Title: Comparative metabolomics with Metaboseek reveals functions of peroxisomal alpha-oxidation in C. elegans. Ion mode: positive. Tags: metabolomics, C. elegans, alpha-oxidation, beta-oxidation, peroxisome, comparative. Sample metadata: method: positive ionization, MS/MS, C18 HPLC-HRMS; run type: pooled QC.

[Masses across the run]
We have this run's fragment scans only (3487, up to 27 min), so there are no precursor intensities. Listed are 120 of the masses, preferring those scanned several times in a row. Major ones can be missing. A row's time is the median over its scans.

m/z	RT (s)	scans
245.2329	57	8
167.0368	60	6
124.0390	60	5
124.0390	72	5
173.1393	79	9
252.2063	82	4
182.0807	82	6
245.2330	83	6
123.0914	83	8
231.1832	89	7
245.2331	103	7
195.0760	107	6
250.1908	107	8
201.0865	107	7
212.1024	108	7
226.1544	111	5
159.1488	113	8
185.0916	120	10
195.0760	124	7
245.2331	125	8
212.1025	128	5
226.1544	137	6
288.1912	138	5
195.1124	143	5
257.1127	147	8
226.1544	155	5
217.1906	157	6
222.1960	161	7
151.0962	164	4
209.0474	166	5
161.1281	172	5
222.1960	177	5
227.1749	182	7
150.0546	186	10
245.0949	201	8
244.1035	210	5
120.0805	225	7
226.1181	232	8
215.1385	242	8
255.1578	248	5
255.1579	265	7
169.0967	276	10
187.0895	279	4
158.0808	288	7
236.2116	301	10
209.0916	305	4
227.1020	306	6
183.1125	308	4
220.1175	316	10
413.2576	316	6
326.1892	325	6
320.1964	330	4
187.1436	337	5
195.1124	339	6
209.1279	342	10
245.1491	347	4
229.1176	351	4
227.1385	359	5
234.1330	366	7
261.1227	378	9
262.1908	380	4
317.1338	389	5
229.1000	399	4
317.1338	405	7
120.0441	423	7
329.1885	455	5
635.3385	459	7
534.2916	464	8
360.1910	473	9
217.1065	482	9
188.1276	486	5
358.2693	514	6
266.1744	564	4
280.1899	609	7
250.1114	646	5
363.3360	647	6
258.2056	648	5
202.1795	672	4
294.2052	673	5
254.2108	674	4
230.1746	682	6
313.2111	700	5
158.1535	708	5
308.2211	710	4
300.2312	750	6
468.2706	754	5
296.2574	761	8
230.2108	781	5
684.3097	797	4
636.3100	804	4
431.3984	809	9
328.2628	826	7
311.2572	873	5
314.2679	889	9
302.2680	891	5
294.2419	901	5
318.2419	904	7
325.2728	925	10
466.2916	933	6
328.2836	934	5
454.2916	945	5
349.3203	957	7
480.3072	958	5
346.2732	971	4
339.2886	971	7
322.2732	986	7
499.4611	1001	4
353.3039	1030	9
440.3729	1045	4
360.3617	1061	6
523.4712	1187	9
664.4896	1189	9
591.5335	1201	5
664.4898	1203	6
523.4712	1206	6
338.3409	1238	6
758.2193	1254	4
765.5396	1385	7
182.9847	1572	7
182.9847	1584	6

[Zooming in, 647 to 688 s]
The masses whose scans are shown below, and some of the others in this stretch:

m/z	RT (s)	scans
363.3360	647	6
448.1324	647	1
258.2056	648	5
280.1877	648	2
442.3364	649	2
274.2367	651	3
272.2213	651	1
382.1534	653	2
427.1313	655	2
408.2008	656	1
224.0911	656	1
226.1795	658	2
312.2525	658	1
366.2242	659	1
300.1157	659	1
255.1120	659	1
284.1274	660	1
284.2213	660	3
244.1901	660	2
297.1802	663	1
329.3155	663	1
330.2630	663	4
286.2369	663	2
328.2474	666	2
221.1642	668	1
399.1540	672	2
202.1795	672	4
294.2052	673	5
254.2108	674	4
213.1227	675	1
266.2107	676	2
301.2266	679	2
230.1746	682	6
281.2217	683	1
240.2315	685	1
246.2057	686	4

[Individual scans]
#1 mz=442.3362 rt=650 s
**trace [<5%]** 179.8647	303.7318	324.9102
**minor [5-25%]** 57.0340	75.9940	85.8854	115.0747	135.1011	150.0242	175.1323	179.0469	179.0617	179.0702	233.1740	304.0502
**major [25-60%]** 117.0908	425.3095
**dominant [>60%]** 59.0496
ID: [M+NH4]+ of C21H44O8, probably PPG (7), CC(O)COC(C)COC(C)COC(C)COC(C)COC(C)COC(C)CO. Class: Organooxygen compounds.
Ranked candidates for C21H44O8 [M+NH4]+: PPG (7), CC(O)COC(C)COC(C)COC(C)COC(C)COC(C)COC(C)CO 0.82; CC(O)COCC(C)OCC(C)OCC(C)OCC(C)OCC(C)OCC(C)O 0.03; something else 0.15
Fragment ions: m/z 425.3095 C21H45O8+ loss of NH3; m/z 233.1740 C12H25O4+; m/z 179.0702 C10H11O3+; m/z 175.1323 C9H19O3+; m/z 135.1011 C6H15O3+; m/z 117.0908 C6H13O2+; m/z 115.0747 C6H11O2+; m/z 59.0496 C3H7O+; m/z 57.0340 C3H5O+

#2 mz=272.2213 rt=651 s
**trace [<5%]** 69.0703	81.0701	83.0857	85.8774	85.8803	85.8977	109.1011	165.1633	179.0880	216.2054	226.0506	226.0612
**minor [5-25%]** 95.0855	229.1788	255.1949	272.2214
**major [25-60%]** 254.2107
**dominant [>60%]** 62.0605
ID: C15H30NO3+; most likely C15H29NO3 as [M+H]+. No structure assigned.
Ranked candidates for C15H29NO3 [M+H]+: CC(=O)CCCCCCCCCCC(=O)NCCO (in silico) 0.14; something else 0.86
Fragment ions: m/z 272.2214 C15H30NO3+ (precursor); m/z 255.1949 C15H27O3+ loss of NH3; m/z 254.2107 C15H28NO2+ loss of H2O; m/z 229.1788 C13H25O3+ loss of C2H5N; m/z 95.0855 C7H11+; m/z 83.0857 C6H11+; m/z 62.0605 C2H8NO+

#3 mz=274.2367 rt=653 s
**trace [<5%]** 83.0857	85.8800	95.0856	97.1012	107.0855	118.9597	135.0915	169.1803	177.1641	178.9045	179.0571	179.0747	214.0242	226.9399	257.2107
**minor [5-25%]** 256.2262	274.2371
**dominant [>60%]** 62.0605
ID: C15H32NO3+; most likely C15H31NO3 as [M+H]+. No structure assigned. Class: Organonitrogen compounds.
Ranked candidates for C15H31NO3 [M+H]+: CCCCCCCCCCC(O)CC(=O)NCCO (in silico) 0.09; O=C(CCCCCCCCCCCCO)NCCO (in silico) 0.09; something else 0.82
Fragment ions: m/z 274.2371 C15H32NO3+ (precursor); m/z 257.2107 C15H29O3+ loss of NH3; m/z 256.2262 C15H30NO2+ loss of H2O; m/z 62.0605 C2H8NO+

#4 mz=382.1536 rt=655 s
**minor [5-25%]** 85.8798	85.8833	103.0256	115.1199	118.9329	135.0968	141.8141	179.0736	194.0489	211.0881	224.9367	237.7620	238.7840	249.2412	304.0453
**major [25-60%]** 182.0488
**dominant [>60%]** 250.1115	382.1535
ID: Tentative composition C16H24N5O4S+. Class: Purine nucleosides.
Ranked candidates for C16H23N5O4S [M+H]+: CSc1nc(NCC=C(C)C)c2ncn(C3OC(CO)C(O)C3O)c2n1 0.44; C=C(C)CCNc1nc(SC)nc2c1ncn2C1OC(CO)C(O)C1O 0.04; something else 0.52
Fragment ions: m/z 382.1535 C16H24N5O4S+ (precursor); m/z 250.1115 C11H16N5S+; m/z 194.0489 C7H8N5S+; m/z 179.0736 C7H15O3S+

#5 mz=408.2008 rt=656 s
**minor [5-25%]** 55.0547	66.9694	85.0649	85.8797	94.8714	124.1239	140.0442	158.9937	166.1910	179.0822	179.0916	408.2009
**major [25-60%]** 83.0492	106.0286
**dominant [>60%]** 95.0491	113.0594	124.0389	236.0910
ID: Tentative composition C21H30NO7+.
Fragment ions: m/z 408.2009 C21H30NO7+ (precursor); m/z 236.0910 C12H14NO4+; m/z 179.0916 C7H15O5+; m/z 124.0389 C6H6NO2+; m/z 113.0594 C6H9O2+; m/z 106.0286 C6H4NO+; m/z 95.0491 C6H7O+; m/z 85.0649 C5H9O+; m/z 83.0492 C5H7O+; m/z 55.0547 C4H7+

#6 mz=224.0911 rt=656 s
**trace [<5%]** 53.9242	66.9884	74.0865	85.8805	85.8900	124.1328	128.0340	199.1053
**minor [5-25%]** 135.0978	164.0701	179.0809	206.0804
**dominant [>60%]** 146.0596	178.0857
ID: C11H14NO4+; most likely C11H13NO4 as [M+H]+. No structure assigned.
Fragment ions: m/z 206.0804 C11H12NO3+ loss of H2O; m/z 178.0857 C10H12NO2+ loss of CH2O2; m/z 164.0701 C9H10NO2+ loss of C2H4O2; m/z 146.0596 C9H8NO+ loss of C2H6O3; m/z 128.0340 C5H6NO3+ loss of C6H8O

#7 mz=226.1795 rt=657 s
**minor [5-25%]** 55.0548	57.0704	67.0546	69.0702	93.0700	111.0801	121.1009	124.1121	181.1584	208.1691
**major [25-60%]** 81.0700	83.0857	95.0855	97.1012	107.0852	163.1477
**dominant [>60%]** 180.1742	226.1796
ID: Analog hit: FA 13:1;O2 | [M+H-H2O]+ | delta -0.9840 | +HN -O. Ion formula C13H24NO2+. Treat the relationship as a lead only.
Fragment ions: m/z 226.1796 C13H24NO2+ (precursor); m/z 181.1584 C12H21O+ loss of CH3NO; m/z 180.1742 C12H22N+ loss of CH2O2; m/z 163.1477 C12H19+ loss of CH5NO2; m/z 124.1121 C8H14N+; m/z 121.1009 C9H13+; m/z 111.0801 C7H11O+; m/z 107.0852 C8H11+; m/z 97.1012 C7H13+; m/z 95.0855 C7H11+; m/z 93.0700 C7H9+; m/z 83.0857 C6H11+; m/z 81.0700 C6H9+; m/z 69.0702 C5H9+; m/z 67.0546 C5H7+; m/z 57.0704 C4H9+; m/z 55.0548 C4H7+

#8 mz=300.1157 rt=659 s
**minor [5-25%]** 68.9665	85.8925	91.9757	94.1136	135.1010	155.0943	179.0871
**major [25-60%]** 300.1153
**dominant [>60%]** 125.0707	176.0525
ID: Tentative composition C16H18N3OS+.
Fragment ions: m/z 300.1153 C16H18N3OS+ (precursor); m/z 176.0525 C10H10NS+; m/z 125.0707 C6H9N2O+

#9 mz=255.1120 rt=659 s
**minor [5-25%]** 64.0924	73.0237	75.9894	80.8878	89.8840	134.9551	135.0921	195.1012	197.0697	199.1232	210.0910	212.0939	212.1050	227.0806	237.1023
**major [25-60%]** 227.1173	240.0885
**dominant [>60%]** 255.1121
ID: C15H15N2O2+; most likely C15H14N2O2 as [M+H]+. No structure assigned.
Fragment ions: m/z 255.1121 C15H15N2O2+ (precursor); m/z 240.0885 C14H12N2O2+•; m/z 237.1023 C15H13N2O+ loss of H2O; m/z 227.1173 C14H15N2O+ loss of CO; m/z 227.0806 C13H11N2O2+ loss of C2H4; m/z 212.0939 C13H12N2O+•; m/z 210.0910 C14H12NO+ loss of CH3NO; m/z 199.1232 C13H15N2+ loss of C2O2; m/z 197.0697 C12H9N2O+ loss of C3H6O; m/z 135.0921 C8H11N2+

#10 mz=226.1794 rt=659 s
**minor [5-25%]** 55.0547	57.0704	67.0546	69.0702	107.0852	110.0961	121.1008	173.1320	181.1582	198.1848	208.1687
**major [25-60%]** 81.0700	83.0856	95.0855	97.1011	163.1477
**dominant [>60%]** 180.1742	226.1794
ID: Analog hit: FA 13:1;O2 | [M+H-H2O]+ | delta -0.9840 | +HN -O. Ion formula C13H24NO2+. Probably O replaced by NH (such as acid to amide); the site is not known. The scaffold is a hypothesis.
Fragment ions: m/z 226.1794 C13H24NO2+ (precursor); m/z 181.1582 C12H21O+ loss of CH3NO; m/z 180.1742 C12H22N+ loss of CH2O2; m/z 163.1477 C12H19+ loss of CH5NO2; m/z 121.1008 C9H13+; m/z 110.0961 C7H12N+; m/z 107.0852 C8H11+; m/z 97.1011 C7H13+; m/z 95.0855 C7H11+; m/z 83.0856 C6H11+; m/z 81.0700 C6H9+; m/z 69.0702 C5H9+; m/z 67.0546 C5H7+; m/z 57.0704 C4H9+; m/z 55.0547 C4H7+

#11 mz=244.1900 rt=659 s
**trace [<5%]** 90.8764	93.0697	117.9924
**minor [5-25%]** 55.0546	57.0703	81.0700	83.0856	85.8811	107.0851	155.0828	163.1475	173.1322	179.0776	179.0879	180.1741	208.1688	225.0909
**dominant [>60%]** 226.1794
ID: C13H26NO3+; most likely C13H25NO3 as [M+H]+. No structure assigned. Class: Fatty Acyls.
Ranked candidates for C13H25NO3 [M+H]+: 13-amino-13-oxotridecanoic acid, NC(=O)CCCCCCCCCCCC(=O)O (in silico) 0.21; something else 0.79
Fragment ions: m/z 226.1794 C13H24NO2+ loss of H2O; m/z 208.1688 C13H22NO+ loss of 2 H2O; m/z 180.1741 C12H22N+ loss of CH2O2 + H2O; m/z 173.1322 C13H17+; m/z 163.1475 C12H19+; m/z 107.0851 C8H11+; m/z 93.0697 C7H9+; m/z 83.0856 C6H11+; m/z 81.0700 C6H9+; m/z 57.0703 C4H9+; m/z 55.0546 C4H7+

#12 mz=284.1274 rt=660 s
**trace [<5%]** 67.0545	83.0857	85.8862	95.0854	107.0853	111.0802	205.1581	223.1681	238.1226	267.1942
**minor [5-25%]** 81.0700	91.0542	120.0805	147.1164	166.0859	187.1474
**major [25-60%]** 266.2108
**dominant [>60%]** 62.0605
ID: C17H18NO3+; most likely C17H17NO3 as [M+H]+. No structure assigned.
Ranked candidates for C17H17NO3 [M+H]+: O=C(Cc1ccccc1)NC(Cc1ccccc1)C(=O)O 0.14; something else 0.86
Fragment ions: m/z 166.0859 C9H12NO2+; m/z 147.1164 C11H15+; m/z 120.0805 C8H10N+; m/z 111.0802 C7H11O+; m/z 95.0854 C7H11+; m/z 91.0542 C7H7+; m/z 83.0857 C6H11+; m/z 81.0700 C6H9+; m/z 62.0605 C2H8NO+

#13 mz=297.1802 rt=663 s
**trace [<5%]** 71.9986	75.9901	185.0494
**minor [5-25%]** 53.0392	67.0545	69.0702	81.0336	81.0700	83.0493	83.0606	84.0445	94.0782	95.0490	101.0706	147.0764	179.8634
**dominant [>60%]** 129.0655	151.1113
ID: C15H25N2O4+; most likely C15H24N2O4 as [M+H]+. No structure assigned. Class: Carboxylic acids and derivatives.
Fragment ions: m/z 151.1113 C10H15O+; m/z 147.0764 C5H11N2O3+; m/z 129.0655 C5H9N2O2+; m/z 101.0706 C4H9N2O+; m/z 95.0490 C6H7O+; m/z 84.0445 C4H6NO+; m/z 83.0606 C4H7N2+; m/z 83.0493 C5H7O+; m/z 81.0700 C6H9+; m/z 81.0336 C5H5O+; m/z 69.0702 C5H9+; m/z 67.0545 C5H7+; m/z 53.0392 C4H5+

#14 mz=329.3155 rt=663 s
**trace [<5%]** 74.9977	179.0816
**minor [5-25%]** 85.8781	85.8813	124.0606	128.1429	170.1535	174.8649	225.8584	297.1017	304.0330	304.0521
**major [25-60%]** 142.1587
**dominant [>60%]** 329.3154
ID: Tentative composition C19H41N2O2+.
Fragment ions: m/z 329.3154 C19H41N2O2+ (precursor); m/z 170.1535 C10H20NO+; m/z 142.1587 C9H20N+; m/z 128.1429 C8H18N+

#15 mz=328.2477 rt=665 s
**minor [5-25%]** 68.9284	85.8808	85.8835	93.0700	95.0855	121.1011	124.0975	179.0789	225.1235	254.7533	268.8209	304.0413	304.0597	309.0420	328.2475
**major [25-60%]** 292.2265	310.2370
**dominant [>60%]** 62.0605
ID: The ion is C18H34NO4+.
Fragment ions: m/z 328.2475 C18H34NO4+ (precursor); m/z 310.2370 C18H32NO3+ loss of H2O; m/z 292.2265 C18H30NO2+ loss of 2 H2O; m/z 121.1011 C9H13+; m/z 95.0855 C7H11+; m/z 93.0700 C7H9+; m/z 62.0605 C2H8NO+

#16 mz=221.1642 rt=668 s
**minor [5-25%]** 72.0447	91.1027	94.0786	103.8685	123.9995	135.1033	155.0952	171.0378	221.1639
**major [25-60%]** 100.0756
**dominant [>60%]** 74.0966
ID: C13H21N2O+; most likely C13H20N2O as [M+H]+. No structure assigned. Class: Benzene and substituted derivatives.
Ranked candidates for C13H20N2O [M+H]+: 3-(2,6-dimethylphenyl)-1,1-diethylurea, CCN(CC)C(=O)Nc1c(C)cccc1C 0.19; 3-(2,5-dimethylphenyl)-1,1-diethylurea, CCN(CC)C(=O)Nc1cc(C)ccc1C 0.06; 1,1-diethyl-3-[(3-methylphenyl)methyl]urea, CCN(CC)C(=O)NCc1cccc(C)c1 0.04; something else 0.71
Fragment ions: m/z 221.1639 C13H21N2O+ (precursor); m/z 100.0756 C5H10NO+; m/z 74.0966 C4H12N+; m/z 72.0447 C3H6NO+

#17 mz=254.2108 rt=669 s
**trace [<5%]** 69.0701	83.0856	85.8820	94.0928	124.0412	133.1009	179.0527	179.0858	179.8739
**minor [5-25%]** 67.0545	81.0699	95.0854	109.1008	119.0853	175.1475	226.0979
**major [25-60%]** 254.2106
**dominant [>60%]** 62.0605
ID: Fragments are those of a N-acylethanolamine. Mass fits NAE 13:2, C15H27NO2, as [M+H]+.
Fragment ions: m/z 254.2106 C15H28NO2+ (precursor); m/z 175.1475 C13H19+; m/z 119.0853 C9H11+; m/z 109.1008 C8H13+; m/z 95.0854 C7H11+; m/z 83.0856 C6H11+; m/z 81.0699 C6H9+; m/z 69.0701 C5H9+; m/z 67.0545 C5H7+; m/z 62.0605 C2H8NO+

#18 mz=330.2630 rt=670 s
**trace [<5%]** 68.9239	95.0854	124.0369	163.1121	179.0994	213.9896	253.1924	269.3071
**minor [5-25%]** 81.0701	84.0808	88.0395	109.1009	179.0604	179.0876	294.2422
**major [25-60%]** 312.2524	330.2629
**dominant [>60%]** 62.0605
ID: C18H36NO4+; most likely C18H35NO4 as [M+H]+. No structure assigned.
Ranked candidates for C18H35NO4 [M+H]+: O=C(O)CCCCCCCCCCCCCCC(=O)NCCO (in silico) 0.14; something else 0.86
Fragment ions: m/z 330.2629 C18H36NO4+ (precursor); m/z 312.2524 C18H34NO3+ loss of H2O; m/z 294.2422 C18H32NO2+ loss of 2 H2O; m/z 163.1121 C11H15O+; m/z 109.1009 C8H13+; m/z 95.0854 C7H11+; m/z 88.0395 C3H6NO2+; m/z 84.0808 C5H10N+; m/z 81.0701 C6H9+; m/z 62.0605 C2H8NO+

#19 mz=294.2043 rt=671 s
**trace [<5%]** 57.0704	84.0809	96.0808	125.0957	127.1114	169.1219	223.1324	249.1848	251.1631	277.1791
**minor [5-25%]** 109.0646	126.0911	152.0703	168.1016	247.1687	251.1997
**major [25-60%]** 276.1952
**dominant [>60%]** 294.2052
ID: C17H28NO3+; most likely C17H27NO3 as [M+H]+. No structure assigned. Class: Pyrans.
Fragment ions: m/z 294.2052 C17H28NO3+ (precursor); m/z 277.1791 C17H25O3+ loss of NH3; m/z 276.1952 C17H26NO2+ loss of H2O; m/z 251.1997 C16H27O2+ loss of HNCO; m/z 249.1848 C16H25O2+ loss of CH3NO; m/z 247.1687 C16H23O2+ loss of CH5NO; m/z 223.1324 C13H19O3+ loss of C4H9N; m/z 169.1219 C10H17O2+; m/z 168.1016 C9H14NO2+; m/z 152.0703 C8H10NO2+; m/z 127.1114 C8H15O+; m/z 126.0911 C7H12NO+; m/z 109.0646 C7H9O+; m/z 96.0808 C6H10N+; m/z 84.0809 C5H10N+; m/z 57.0704 C4H9+

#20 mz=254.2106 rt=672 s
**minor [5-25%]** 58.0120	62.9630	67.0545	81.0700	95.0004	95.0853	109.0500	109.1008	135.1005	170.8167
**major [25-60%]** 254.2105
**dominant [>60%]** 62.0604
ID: Lipid: NAE 13:2 (C15H27NO2, [M+H]+).
Fragment ions: m/z 254.2105 C15H28NO2+ (precursor); m/z 109.1008 C8H13+; m/z 95.0853 C7H11+; m/z 81.0700 C6H9+; m/z 67.0545 C5H7+; m/z 62.0604 C2H8NO+

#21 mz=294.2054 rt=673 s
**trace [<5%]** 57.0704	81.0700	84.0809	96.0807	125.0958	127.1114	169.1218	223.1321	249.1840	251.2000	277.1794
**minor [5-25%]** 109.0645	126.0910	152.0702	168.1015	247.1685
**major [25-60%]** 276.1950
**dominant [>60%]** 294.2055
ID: C17H28NO3+; most likely C17H27NO3 as [M+H]+. No structure assigned. Class: Pyrans.
Fragment ions: m/z 294.2055 C17H28NO3+ (precursor); m/z 277.1794 C17H25O3+ loss of NH3; m/z 276.1950 C17H26NO2+ loss of H2O; m/z 251.2000 C16H27O2+ loss of HNCO; m/z 249.1840 C16H25O2+ loss of CH3NO; m/z 247.1685 C16H23O2+ loss of CH5NO; m/z 223.1321 C13H19O3+ loss of C4H9N; m/z 169.1218 C10H17O2+; m/z 168.1015 C9H14NO2+; m/z 152.0702 C8H10NO2+; m/z 126.0910 C7H12NO+; m/z 109.0645 C7H9O+; m/z 96.0807 C6H10N+; m/z 84.0809 C5H10N+; m/z 57.0704 C4H9+

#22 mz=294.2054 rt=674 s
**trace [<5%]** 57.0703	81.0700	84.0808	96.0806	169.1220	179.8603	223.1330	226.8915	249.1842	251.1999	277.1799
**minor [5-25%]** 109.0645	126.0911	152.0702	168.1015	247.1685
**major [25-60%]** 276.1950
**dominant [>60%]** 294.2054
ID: The ion is C17H28NO3+. Class: Pyrans.
Fragment ions: m/z 294.2054 C17H28NO3+ (precursor); m/z 277.1799 C17H25O3+ loss of NH3; m/z 276.1950 C17H26NO2+ loss of H2O; m/z 251.1999 C16H27O2+ loss of HNCO; m/z 249.1842 C16H25O2+ loss of CH3NO; m/z 247.1685 C16H23O2+ loss of CH5NO; m/z 223.1330 C13H19O3+ loss of C4H9N; m/z 169.1220 C10H17O2+; m/z 168.1015 C9H14NO2+; m/z 152.0702 C8H10NO2+; m/z 126.0911 C7H12NO+; m/z 109.0645 C7H9O+; m/z 96.0806 C6H10N+; m/z 84.0808 C5H10N+; m/z 81.0700 C6H9+; m/z 57.0703 C4H9+

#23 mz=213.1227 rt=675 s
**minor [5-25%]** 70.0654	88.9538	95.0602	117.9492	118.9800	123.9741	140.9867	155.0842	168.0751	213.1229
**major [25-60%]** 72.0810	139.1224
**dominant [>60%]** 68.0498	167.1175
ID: C10H17N2O3+; most likely C10H16N2O3 as [M+H]+. No structure assigned. Class: Carboxylic acids and derivatives.
Ranked candidates for C10H16N2O3 [M+H]+: CC(C)C(NC(=O)C1CCC=N1)C(=O)O (in silico) 0.14; something else 0.86
Fragment ions: m/z 213.1229 C10H17N2O3+ (precursor); m/z 167.1175 C9H15N2O+ loss of CH2O2; m/z 139.1224 C8H15N2+ loss of C2H2O3; m/z 95.0602 C5H7N2+; m/z 72.0810 C4H10N+; m/z 70.0654 C4H8N+; m/z 68.0498 C4H6N+

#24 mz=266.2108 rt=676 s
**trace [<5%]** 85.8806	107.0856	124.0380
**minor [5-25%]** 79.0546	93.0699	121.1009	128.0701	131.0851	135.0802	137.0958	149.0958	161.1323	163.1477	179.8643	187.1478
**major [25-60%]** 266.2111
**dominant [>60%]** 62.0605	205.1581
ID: NAE 14:3, C16H27NO2, [M+H]+; N-acylethanolamine by its class-specific fragments.
Fragment ions: m/z 266.2111 C16H28NO2+ (precursor); m/z 205.1581 C14H21O+ loss of C2H7NO; m/z 187.1478 C14H19+; m/z 163.1477 C12H19+; m/z 161.1323 C12H17+; m/z 149.0958 C10H13O+; m/z 137.0958 C9H13O+; m/z 135.0802 C9H11O+; m/z 131.0851 C10H11+; m/z 128.0701 C6H10NO2+; m/z 121.1009 C9H13+; m/z 107.0856 C8H11+; m/z 93.0699 C7H9+; m/z 79.0546 C6H7+; m/z 62.0605 C2H8NO+

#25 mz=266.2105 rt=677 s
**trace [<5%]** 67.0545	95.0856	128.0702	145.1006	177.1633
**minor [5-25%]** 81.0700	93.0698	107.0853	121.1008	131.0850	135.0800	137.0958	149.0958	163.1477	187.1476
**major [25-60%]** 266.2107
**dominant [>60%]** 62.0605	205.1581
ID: Fragments are those of a N-acylethanolamine. Mass fits NAE 14:3, C16H27NO2, as [M+H]+. The chain is known only by its carbons and double bonds.
Fragment ions: m/z 266.2107 C16H28NO2+ (precursor); m/z 205.1581 C14H21O+ loss of C2H7NO; m/z 187.1476 C14H19+; m/z 177.1633 C13H21+ loss of C3H7NO2; m/z 163.1477 C12H19+; m/z 149.0958 C10H13O+; m/z 145.1006 C11H13+; m/z 137.0958 C9H13O+; m/z 135.0800 C9H11O+; m/z 131.0850 C10H11+; m/z 128.0702 C6H10NO2+; m/z 121.1008 C9H13+; m/z 107.0853 C8H11+; m/z 95.0856 C7H11+; m/z 93.0698 C7H9+; m/z 81.0700 C6H9+; m/z 67.0545 C5H7+; m/z 62.0605 C2H8NO+

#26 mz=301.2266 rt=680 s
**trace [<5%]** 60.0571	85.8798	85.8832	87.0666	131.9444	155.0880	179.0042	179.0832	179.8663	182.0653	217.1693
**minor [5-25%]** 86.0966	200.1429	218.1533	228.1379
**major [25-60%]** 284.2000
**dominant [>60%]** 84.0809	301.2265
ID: The ion is C19H29N2O+.
Fragment ions: m/z 301.2265 C19H29N2O+ (precursor); m/z 284.2000 C19H26NO+ loss of NH3; m/z 228.1379 C15H18NO+ loss of C4H11N; m/z 218.1533 C14H20NO+ loss of C5H9N; m/z 217.1693 C14H21N2+ loss of C5H8O; m/z 200.1429 C14H18N+; m/z 86.0966 C5H12N+; m/z 84.0809 C5H10N+

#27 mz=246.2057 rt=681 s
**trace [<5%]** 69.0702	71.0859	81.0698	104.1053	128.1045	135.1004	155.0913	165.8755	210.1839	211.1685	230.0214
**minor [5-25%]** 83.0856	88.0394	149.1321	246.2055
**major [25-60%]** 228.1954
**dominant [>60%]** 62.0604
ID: C13H28NO3+; most likely C13H27NO3 as [M+H]+. No structure assigned.
Ranked candidates for C13H27NO3 [M+H]+: CCCCCCCCC(O)CC(=O)NCCO (in silico) 0.17; something else 0.83
Fragment ions: m/z 246.2055 C13H28NO3+ (precursor); m/z 228.1954 C13H26NO2+ loss of H2O; m/z 211.1685 C13H23O2+ loss of H2O + NH3; m/z 149.1321 C11H17+; m/z 88.0394 C3H6NO2+; m/z 83.0856 C6H11+; m/z 69.0702 C5H9+; m/z 62.0604 C2H8NO+

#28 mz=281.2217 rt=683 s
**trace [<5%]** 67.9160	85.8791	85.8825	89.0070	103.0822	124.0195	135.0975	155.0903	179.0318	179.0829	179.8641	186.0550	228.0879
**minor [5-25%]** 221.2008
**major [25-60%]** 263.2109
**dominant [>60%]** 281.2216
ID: The ion is C16H29N2O2+.

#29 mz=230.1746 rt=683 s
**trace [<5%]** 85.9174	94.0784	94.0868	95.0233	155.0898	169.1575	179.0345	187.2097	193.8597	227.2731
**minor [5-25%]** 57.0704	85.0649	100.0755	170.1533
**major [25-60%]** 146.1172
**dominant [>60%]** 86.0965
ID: C12H24NO3+; most likely C12H23NO3 as [M+H]+. No structure assigned. Class: Carboxylic acids and derivatives.
Fragment ions: m/z 170.1533 C10H20NO+ loss of C2H4O2; m/z 146.1172 C7H16NO2+ loss of C5H8O; m/z 100.0755 C5H10NO+; m/z 86.0965 C5H12N+; m/z 85.0649 C5H9O+; m/z 57.0704 C4H9+

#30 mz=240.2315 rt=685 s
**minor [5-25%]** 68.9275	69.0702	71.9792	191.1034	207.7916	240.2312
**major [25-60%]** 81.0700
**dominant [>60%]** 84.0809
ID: C15H30NO+; most likely C15H29NO as [M+H]+. No structure assigned.
Ranked candidates for C15H29NO [M+H]+: CC(O)CCCCCC1CCC2CCC(C)N12 0.08; CCCCCCCCC1OCN2CCCCC12 0.05; C=CCCCC1CCCC(CCCC(C)O)N1 (in silico) 0.03; something else 0.84
Fragment ions: m/z 240.2312 C15H30NO+ (precursor); m/z 84.0809 C5H10N+; m/z 81.0700 C6H9+; m/z 69.0702 C5H9+

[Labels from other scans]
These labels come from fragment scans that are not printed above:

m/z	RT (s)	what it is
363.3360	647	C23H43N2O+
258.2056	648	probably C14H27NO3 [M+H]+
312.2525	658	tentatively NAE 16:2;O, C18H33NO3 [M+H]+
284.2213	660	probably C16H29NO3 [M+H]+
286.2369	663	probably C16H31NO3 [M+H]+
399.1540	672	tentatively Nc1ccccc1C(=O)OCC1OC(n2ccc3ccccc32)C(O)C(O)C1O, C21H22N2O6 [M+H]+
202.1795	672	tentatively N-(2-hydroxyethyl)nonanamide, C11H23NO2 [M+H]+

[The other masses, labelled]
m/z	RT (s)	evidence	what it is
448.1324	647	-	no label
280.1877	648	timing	probably [M+Na]+ of the molecule that gives 258.2056 (C14H27NO3)
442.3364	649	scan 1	likely PPG (7), C21H44O8 [M+NH4]+, usually a lab contaminant
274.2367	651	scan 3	probably C15H31NO3 [M+H]+
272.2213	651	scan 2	probably C15H29NO3 [M+H]+
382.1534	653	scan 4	tentatively C16H24N5O4S+
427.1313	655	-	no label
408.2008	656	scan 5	tentatively C21H30NO7+
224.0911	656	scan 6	probably C11H13NO4 [M+H]+
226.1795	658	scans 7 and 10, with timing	probably [M+H-H2O]+ of the molecule that gives 244.1901 (C13H25NO3)
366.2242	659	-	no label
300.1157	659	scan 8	tentatively C16H18N3OS+
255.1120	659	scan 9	probably C15H14N2O2 [M+H]+
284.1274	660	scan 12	probably C17H17NO3 [M+H]+
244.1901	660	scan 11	probably C13H25NO3 [M+H]+
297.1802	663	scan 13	probably C15H24N2O4 [M+H]+
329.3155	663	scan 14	tentatively C19H41N2O2+
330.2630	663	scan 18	probably C18H35NO4 [M+H]+
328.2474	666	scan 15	C18H34NO4+
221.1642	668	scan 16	probably C13H20N2O [M+H]+
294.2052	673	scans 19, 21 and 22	probably C17H27NO3 [M+H]+
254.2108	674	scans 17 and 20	NAE 13:2, C15H27NO2 [M+H]+
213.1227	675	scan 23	probably C10H16N2O3 [M+H]+
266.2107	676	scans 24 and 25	NAE 14:3, C16H27NO2 [M+H]+
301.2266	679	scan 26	C19H29N2O+
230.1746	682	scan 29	probably C12H23NO3 [M+H]+
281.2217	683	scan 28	probably C16H29N2O2+
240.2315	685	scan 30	probably C15H29NO [M+H]+
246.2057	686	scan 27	probably C13H27NO3 [M+H]+

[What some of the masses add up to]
- At 648 s, 2 masses probably come from one molecule, C14H27NO3: 258.2056 [M+H]+ and 280.1877 [M+Na]+.
- At 660 s, 2 masses probably come from one molecule, C13H25NO3: 244.1901 [M+H]+ and 226.1795 [M+H-H2O]+.